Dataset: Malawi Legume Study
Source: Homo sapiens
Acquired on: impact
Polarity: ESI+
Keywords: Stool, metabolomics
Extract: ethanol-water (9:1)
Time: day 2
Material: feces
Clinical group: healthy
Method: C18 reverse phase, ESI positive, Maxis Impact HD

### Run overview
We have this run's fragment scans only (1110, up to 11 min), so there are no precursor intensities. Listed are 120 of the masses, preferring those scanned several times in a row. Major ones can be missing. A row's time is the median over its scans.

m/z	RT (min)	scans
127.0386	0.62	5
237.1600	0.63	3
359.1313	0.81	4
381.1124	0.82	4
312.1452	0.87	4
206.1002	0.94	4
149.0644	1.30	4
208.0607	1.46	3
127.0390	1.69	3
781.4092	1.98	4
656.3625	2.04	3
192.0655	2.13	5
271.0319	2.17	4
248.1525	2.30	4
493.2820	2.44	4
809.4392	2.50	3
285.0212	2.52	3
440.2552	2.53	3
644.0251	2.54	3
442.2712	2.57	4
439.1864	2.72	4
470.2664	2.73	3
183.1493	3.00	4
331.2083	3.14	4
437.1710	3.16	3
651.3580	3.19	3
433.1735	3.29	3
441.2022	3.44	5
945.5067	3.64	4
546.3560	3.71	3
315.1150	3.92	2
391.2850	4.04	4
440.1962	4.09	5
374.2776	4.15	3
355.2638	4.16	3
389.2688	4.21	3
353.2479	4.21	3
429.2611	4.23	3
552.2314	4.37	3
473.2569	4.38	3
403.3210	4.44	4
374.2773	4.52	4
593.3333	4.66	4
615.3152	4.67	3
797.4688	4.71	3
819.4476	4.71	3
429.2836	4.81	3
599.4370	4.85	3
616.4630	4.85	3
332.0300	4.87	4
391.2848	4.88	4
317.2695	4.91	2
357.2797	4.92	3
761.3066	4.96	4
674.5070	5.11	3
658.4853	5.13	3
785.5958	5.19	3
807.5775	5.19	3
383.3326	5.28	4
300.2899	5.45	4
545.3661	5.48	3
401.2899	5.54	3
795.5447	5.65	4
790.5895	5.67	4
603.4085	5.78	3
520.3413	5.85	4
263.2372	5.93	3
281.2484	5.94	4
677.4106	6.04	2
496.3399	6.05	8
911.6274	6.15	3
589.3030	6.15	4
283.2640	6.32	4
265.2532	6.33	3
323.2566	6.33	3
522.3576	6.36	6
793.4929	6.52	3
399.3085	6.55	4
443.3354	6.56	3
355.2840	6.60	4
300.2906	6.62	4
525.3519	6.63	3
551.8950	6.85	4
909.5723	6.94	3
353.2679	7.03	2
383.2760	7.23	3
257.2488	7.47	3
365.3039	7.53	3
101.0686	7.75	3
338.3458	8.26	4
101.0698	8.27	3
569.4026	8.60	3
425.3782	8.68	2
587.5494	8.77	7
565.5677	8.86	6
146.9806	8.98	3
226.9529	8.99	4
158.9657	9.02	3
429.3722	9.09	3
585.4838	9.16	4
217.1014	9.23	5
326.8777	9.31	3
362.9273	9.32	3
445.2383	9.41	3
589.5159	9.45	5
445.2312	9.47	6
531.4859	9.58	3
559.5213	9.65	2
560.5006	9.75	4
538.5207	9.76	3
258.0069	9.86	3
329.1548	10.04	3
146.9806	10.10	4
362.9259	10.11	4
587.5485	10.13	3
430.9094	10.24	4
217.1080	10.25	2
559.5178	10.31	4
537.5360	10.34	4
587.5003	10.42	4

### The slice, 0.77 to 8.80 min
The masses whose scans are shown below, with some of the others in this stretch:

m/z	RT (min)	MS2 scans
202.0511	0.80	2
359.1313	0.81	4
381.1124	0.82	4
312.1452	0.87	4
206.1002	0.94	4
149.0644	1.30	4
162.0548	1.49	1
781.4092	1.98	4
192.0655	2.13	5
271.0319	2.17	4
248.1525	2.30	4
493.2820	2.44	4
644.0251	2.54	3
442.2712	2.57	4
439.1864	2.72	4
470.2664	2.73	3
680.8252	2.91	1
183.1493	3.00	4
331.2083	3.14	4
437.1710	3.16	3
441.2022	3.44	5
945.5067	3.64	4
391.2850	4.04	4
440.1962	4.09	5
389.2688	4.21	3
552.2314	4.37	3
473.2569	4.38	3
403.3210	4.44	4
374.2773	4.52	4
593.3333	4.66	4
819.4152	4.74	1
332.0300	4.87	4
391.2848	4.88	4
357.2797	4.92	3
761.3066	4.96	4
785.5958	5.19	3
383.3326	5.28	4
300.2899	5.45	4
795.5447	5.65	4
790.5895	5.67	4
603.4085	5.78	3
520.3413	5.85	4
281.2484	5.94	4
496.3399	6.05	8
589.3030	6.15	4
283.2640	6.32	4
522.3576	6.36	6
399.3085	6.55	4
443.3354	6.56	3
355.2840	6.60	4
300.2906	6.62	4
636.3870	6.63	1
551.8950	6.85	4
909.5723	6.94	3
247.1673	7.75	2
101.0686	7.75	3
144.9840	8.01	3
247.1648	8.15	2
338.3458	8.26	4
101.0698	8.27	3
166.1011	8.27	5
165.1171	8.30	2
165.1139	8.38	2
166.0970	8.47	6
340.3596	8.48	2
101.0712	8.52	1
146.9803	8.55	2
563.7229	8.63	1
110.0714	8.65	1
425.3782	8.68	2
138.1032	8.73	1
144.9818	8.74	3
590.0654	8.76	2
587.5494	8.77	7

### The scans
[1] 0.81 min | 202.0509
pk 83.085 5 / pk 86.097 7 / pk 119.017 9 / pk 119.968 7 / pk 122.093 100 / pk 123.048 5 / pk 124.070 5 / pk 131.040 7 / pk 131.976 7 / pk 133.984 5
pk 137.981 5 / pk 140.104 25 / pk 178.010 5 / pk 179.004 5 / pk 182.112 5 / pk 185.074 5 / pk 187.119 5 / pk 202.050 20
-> Cyclamate, O=S(=O)(O)NC1CCCCC1; C6H13NO3S, [M+Na]+. No standard was run.
Peak assignments:
- 83.085 = C6H11+ (piece *C1CCCCC1)
- 86.097 = C5H12N+
- 119.017 = C4H7O2S+
- 122.093 = C6H13NNa+
- 123.048 = C4H11O2S+
- 202.050 = C6H13NNaO3S+ precursor
Chance of each structure for C6H13NO3S [M+Na]+:
- Cyclamate, O=S(=O)(O)NC1CCCCC1 100%
- other 0%

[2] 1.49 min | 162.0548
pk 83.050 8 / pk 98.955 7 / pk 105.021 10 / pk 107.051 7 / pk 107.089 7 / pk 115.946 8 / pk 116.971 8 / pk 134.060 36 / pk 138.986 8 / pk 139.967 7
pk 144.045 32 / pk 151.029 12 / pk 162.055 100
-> Likely formula C9H7NO2 ([M+H]+, ion C9H8NO2+).
Peak assignments:
- 134.060 = C8H8NO+
- 144.045 = C9H6NO+
- 162.055 = C9H8NO2+ precursor
Chance of each structure for C9H7NO2 [M+H]+:
- 3,6-dihydroquinoline-4,5-dione, O=C1CC=CC2=C1C(=O)CC=N2 6%
- 1,7-dihydroquinoline-2,8-dione, O=C1CC=Cc2ccc(=O)[nH]c21 6%
- 6H-1,5-benzoxazepin-7-one, O=C1C=CC2=C(C1)N=CC=CO2 6%
- Quinoline-4,8-diol, Oc1ccnc2c(O)cccc12 6%
- Jineol, Oc1cnc2c(O)cccc2c1 4%
- other 72%

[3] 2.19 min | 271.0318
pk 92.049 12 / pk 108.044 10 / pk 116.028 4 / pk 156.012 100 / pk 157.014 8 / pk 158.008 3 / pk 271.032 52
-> Putatively sulfamethizole (C9H10N4O2S2, [M+H]+): Cc1nnc(NS(=O)(=O)c2ccc(N)cc2)s1.
Peak assignments:
- 92.049 = C6H6N+ (piece *c1ccc(N)cc1)
- 108.044 = C6H6NO+
- 116.028 = C3H6N3S+
- 156.012 = C6H6NO2S+ (piece *S(=O)(=O)c1ccc(N)cc1)
- 158.008 = C6H8NS2+
- 271.032 = C9H11N4O2S2+ precursor

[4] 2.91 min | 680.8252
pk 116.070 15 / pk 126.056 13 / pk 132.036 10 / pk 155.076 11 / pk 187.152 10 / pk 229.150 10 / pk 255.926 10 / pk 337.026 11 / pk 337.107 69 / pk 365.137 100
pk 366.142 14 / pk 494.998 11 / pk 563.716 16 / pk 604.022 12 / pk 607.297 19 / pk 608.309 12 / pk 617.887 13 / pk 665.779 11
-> By mass alone: 126.056 C6H8NO2+, 116.070 C5H10NO2+. No confident formula. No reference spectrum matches.

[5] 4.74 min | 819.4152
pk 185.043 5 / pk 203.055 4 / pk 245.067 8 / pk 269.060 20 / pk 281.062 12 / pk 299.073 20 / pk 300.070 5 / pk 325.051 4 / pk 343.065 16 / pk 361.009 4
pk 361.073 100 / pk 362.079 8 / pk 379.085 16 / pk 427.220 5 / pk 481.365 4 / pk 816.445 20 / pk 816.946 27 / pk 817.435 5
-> Best ion formula, uncertain: C41H64NaO15+.
Peak assignments:
- 185.043 = C6H10NaO5+
- 203.055 = C8H11O6+
- 245.067 = C10H13O7+
- 427.220 = C18H35O11+

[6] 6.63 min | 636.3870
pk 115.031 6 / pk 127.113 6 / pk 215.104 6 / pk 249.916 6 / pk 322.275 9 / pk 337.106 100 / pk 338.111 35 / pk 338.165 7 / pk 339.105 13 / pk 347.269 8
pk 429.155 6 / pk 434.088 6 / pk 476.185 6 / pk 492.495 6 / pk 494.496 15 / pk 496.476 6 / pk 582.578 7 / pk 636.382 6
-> By mass alone: 127.113 C8H15O+. Ranked ion formulas (unconfirmed): C31H59NO10P+ 0.10. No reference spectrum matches.

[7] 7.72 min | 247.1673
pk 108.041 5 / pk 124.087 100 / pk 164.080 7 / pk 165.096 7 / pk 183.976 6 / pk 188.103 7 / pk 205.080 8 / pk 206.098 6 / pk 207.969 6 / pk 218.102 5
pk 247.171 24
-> Best ion formula, uncertain: C16H23O2+. A better scan would help confirm this.

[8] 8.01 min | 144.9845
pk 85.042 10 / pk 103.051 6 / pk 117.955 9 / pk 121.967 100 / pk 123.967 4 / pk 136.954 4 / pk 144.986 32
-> Best ion formula, uncertain: C5H2N2NaS+. A better scan would help confirm this. Much of the strong signal is not assigned to this ion.

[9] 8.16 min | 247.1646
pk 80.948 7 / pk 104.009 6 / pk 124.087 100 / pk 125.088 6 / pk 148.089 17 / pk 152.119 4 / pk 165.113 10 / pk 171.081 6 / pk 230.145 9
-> Best ion formula, uncertain: C12H19N6+. A better scan would help confirm this.
Peak assignments:
- 124.087 = C6H10N3+
- 152.119 = C8H14N3+
- 165.113 = C8H13N4+

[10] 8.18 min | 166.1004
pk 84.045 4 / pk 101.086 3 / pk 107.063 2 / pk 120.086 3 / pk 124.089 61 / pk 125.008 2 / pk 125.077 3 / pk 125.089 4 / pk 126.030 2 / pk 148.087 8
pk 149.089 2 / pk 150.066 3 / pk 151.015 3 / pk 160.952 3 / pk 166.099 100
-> Neutral losses: C2H2O to 124.089. No confident formula. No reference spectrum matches.

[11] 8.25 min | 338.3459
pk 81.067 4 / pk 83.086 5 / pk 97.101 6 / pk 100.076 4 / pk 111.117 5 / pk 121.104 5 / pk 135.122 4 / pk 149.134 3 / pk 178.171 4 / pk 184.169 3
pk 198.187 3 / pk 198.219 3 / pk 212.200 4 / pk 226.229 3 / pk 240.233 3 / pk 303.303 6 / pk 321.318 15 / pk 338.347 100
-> Neutral losses: NH3 to 321.318. By mass alone: 111.117 C8H15+, 100.076 C5H10NO+, 97.101 C7H13+, 83.086 C6H11+. No confident formula. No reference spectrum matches.

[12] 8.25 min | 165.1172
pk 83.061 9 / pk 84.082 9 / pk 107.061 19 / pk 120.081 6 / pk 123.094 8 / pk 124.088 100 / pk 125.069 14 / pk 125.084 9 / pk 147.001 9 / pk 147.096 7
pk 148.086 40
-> No confident formula. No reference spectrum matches.

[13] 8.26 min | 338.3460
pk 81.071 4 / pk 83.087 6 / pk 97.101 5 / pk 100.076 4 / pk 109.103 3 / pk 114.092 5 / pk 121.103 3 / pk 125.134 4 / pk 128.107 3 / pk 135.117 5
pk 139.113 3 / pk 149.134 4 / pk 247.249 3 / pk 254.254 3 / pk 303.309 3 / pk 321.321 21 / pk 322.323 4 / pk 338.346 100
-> Neutral losses: NH3 to 321.321, H2O + NH3 to 303.309. By mass alone: 135.117 C10H15+, 100.076 C5H10NO+, 97.101 C7H13+, 81.071 C6H9+. No confident formula. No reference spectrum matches.

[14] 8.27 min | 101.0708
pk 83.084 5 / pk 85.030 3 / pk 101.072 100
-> Best ion formula, uncertain: C4H9N2O+. A better scan would help confirm this.

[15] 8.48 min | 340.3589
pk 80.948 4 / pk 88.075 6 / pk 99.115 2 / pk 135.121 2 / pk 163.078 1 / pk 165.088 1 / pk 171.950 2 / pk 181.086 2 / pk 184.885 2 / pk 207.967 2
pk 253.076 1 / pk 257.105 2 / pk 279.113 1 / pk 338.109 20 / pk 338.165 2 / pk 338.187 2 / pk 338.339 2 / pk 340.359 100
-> Best ion formula, uncertain: C22H46NO+. A better scan would help confirm this.

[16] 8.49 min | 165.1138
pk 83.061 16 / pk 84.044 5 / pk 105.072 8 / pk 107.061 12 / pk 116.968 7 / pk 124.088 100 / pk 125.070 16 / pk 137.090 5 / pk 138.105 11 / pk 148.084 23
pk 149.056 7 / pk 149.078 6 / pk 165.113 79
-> Best ion formula, uncertain: C8H13N4+. A better scan would help confirm this.
Peak assignments:
- 83.061 = C4H7N2+
- 107.061 = C6H7N2+
- 124.088 = C6H10N3+
- 165.113 = C8H13N4+ precursor

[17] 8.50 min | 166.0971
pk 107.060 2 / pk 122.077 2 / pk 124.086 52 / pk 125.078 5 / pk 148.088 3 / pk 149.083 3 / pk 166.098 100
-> Likely formula C8H11N3O ([M+H]+, ion C8H12N3O+). A better scan would help confirm this.
Peak assignments:
- 124.086 = C6H10N3+
- 148.088 = C8H10N3+
- 166.098 = C8H12N3O+ precursor
Chance of each structure for C8H11N3O [M+H]+:
- N-(2,5-dimethylpyrimidin-4-yl)acetamide, CC(=O)Nc1nc(C)ncc1C (in silico) 6%
- N-(2,6-dimethylpyrimidin-4-yl)acetamide, CC(=O)Nc1cc(C)nc(C)n1 (in silico) 5%
- N-(4,6-dimethylpyrimidin-2-yl)acetamide, CC(=O)Nc1nc(C)cc(C)n1 5%
- other 84%

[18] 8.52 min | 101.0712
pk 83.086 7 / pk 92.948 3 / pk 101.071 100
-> Ion formula C4H9N2O+; adduct and structure open. A better scan would help confirm this.

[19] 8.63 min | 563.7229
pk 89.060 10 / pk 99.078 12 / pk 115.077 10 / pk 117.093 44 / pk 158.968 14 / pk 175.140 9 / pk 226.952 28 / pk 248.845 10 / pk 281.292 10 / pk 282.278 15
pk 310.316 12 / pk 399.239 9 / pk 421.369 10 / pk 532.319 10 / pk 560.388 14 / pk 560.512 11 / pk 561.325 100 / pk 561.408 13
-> By mass alone: 115.077 C6H11O2+, 89.060 C4H9O2+. No confident formula. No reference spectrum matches.

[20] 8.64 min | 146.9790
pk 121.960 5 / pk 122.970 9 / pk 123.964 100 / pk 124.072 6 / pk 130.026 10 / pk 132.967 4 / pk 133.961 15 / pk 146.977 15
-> Reads as inorganic or metal-containing ion.

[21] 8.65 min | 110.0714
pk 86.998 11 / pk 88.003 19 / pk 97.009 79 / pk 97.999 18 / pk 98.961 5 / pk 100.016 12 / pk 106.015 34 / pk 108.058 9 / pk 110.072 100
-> Likely formula C5H7N3 ([M+H]+, ion C5H8N3+). Much of the strong signal is not assigned to this ion.

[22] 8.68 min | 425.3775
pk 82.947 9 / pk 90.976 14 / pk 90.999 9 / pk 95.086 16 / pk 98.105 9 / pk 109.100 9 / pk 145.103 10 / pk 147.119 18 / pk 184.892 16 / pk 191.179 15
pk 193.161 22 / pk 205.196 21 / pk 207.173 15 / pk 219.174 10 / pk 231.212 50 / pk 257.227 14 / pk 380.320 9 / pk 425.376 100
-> Ion formula C30H49O+; adduct and structure open.

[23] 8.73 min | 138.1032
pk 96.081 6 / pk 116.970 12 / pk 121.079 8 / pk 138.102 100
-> Likely formula C7H11N3 ([M+H]+, ion C7H12N3+).

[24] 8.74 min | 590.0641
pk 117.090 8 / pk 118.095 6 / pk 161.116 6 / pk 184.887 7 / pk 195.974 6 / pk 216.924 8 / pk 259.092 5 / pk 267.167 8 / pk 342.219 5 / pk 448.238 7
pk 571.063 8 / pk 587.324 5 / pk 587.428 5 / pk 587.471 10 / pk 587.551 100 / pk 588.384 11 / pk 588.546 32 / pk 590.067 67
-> Reads as inorganic or metal-containing ion. A better scan would help confirm this.

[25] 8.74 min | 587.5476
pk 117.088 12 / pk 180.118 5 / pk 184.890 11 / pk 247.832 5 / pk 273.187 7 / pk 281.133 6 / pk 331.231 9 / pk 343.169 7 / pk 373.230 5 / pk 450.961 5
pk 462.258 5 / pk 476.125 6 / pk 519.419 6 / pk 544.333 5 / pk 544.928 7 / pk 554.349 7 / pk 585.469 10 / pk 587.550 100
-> Best ion formula, uncertain: C36H72N2NaO2+. This ion alone may not settle the call.

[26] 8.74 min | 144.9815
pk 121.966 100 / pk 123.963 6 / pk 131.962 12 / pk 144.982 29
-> Reads as inorganic or metal-containing ion.

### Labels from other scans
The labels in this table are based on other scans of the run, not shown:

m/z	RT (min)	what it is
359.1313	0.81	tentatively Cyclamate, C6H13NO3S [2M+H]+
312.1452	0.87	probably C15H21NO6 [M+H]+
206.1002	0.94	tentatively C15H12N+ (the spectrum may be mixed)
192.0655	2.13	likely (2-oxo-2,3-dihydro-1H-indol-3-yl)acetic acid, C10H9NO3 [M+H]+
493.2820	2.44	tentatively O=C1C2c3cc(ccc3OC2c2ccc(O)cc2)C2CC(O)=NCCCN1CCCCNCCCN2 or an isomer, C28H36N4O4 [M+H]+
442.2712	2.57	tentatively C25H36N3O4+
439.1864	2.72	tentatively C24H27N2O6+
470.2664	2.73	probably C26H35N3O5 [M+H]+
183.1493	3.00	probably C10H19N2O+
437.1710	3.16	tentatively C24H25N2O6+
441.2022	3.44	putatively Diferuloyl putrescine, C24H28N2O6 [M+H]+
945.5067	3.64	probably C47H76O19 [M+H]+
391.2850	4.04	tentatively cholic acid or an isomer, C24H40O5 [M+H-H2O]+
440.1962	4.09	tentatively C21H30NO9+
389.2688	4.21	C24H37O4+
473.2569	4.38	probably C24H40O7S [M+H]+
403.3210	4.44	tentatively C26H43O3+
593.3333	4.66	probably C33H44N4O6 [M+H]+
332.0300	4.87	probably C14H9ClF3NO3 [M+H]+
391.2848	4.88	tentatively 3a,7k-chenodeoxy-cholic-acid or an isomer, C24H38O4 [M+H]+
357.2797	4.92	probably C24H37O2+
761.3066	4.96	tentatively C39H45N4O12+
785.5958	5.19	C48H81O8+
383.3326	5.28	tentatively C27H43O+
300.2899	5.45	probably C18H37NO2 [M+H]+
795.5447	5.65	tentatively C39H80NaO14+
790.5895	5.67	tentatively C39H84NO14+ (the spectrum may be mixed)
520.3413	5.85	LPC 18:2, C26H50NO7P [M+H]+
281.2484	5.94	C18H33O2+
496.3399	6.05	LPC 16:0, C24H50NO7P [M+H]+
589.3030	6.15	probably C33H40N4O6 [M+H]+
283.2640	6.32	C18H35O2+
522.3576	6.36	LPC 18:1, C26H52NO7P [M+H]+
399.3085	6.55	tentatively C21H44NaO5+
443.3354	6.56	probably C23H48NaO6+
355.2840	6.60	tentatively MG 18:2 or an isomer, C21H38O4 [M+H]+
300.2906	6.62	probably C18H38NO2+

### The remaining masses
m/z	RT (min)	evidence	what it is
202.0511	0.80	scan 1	Cyclamate, C6H13NO3S [M+Na]+
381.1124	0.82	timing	probably [2M+Na]+ of the molecule that gives 202.0511 (Cyclamate)
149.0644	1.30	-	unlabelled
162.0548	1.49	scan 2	probably C9H7NO2 [M+H]+
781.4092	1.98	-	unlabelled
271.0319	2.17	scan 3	putatively sulfamethizole, C9H10N4O2S2 [M+H]+, often an added standard
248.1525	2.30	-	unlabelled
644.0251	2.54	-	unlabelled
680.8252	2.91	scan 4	unlabelled
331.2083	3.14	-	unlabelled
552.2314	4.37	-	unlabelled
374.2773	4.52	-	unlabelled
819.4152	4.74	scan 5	tentatively C41H64NaO15+
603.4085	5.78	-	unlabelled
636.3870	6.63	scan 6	unlabelled
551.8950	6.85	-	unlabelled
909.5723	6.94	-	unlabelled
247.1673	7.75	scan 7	tentatively C16H23O2+
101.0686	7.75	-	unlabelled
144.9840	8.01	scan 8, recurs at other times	tentatively C5H2N2NaS+ (the spectrum may be mixed) (perhaps background, or a peak's tail)
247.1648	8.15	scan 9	tentatively C12H19N6+
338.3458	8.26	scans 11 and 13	unlabelled
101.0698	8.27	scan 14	tentatively C4H9N2O+
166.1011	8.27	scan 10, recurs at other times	unlabelled (perhaps background, or a peak's tail)
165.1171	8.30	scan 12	unlabelled
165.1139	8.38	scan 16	tentatively C8H13N4+
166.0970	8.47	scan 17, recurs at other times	probably C8H11N3O [M+H]+ (perhaps background, or a peak's tail)
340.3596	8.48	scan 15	tentatively C22H46NO+
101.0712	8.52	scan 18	probably C4H9N2O+
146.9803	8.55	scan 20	probably an inorganic or metal-containing ion
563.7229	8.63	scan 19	unlabelled
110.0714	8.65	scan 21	probably C5H7N3 [M+H]+ (the spectrum may be mixed)
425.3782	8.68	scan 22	probably C30H49O+
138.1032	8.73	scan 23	probably C7H11N3 [M+H]+
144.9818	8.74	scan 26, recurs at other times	probably an inorganic or metal-containing ion (perhaps background, or a peak's tail)
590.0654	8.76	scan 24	probably an inorganic or metal-containing ion
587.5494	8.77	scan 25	tentatively C36H72N2NaO2+

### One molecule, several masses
- At 0.80 min, 2 masses probably come from one molecule, Cyclamate (C6H13NO3S): 202.0511 [M+Na]+ and 381.1124 [2M+Na]+.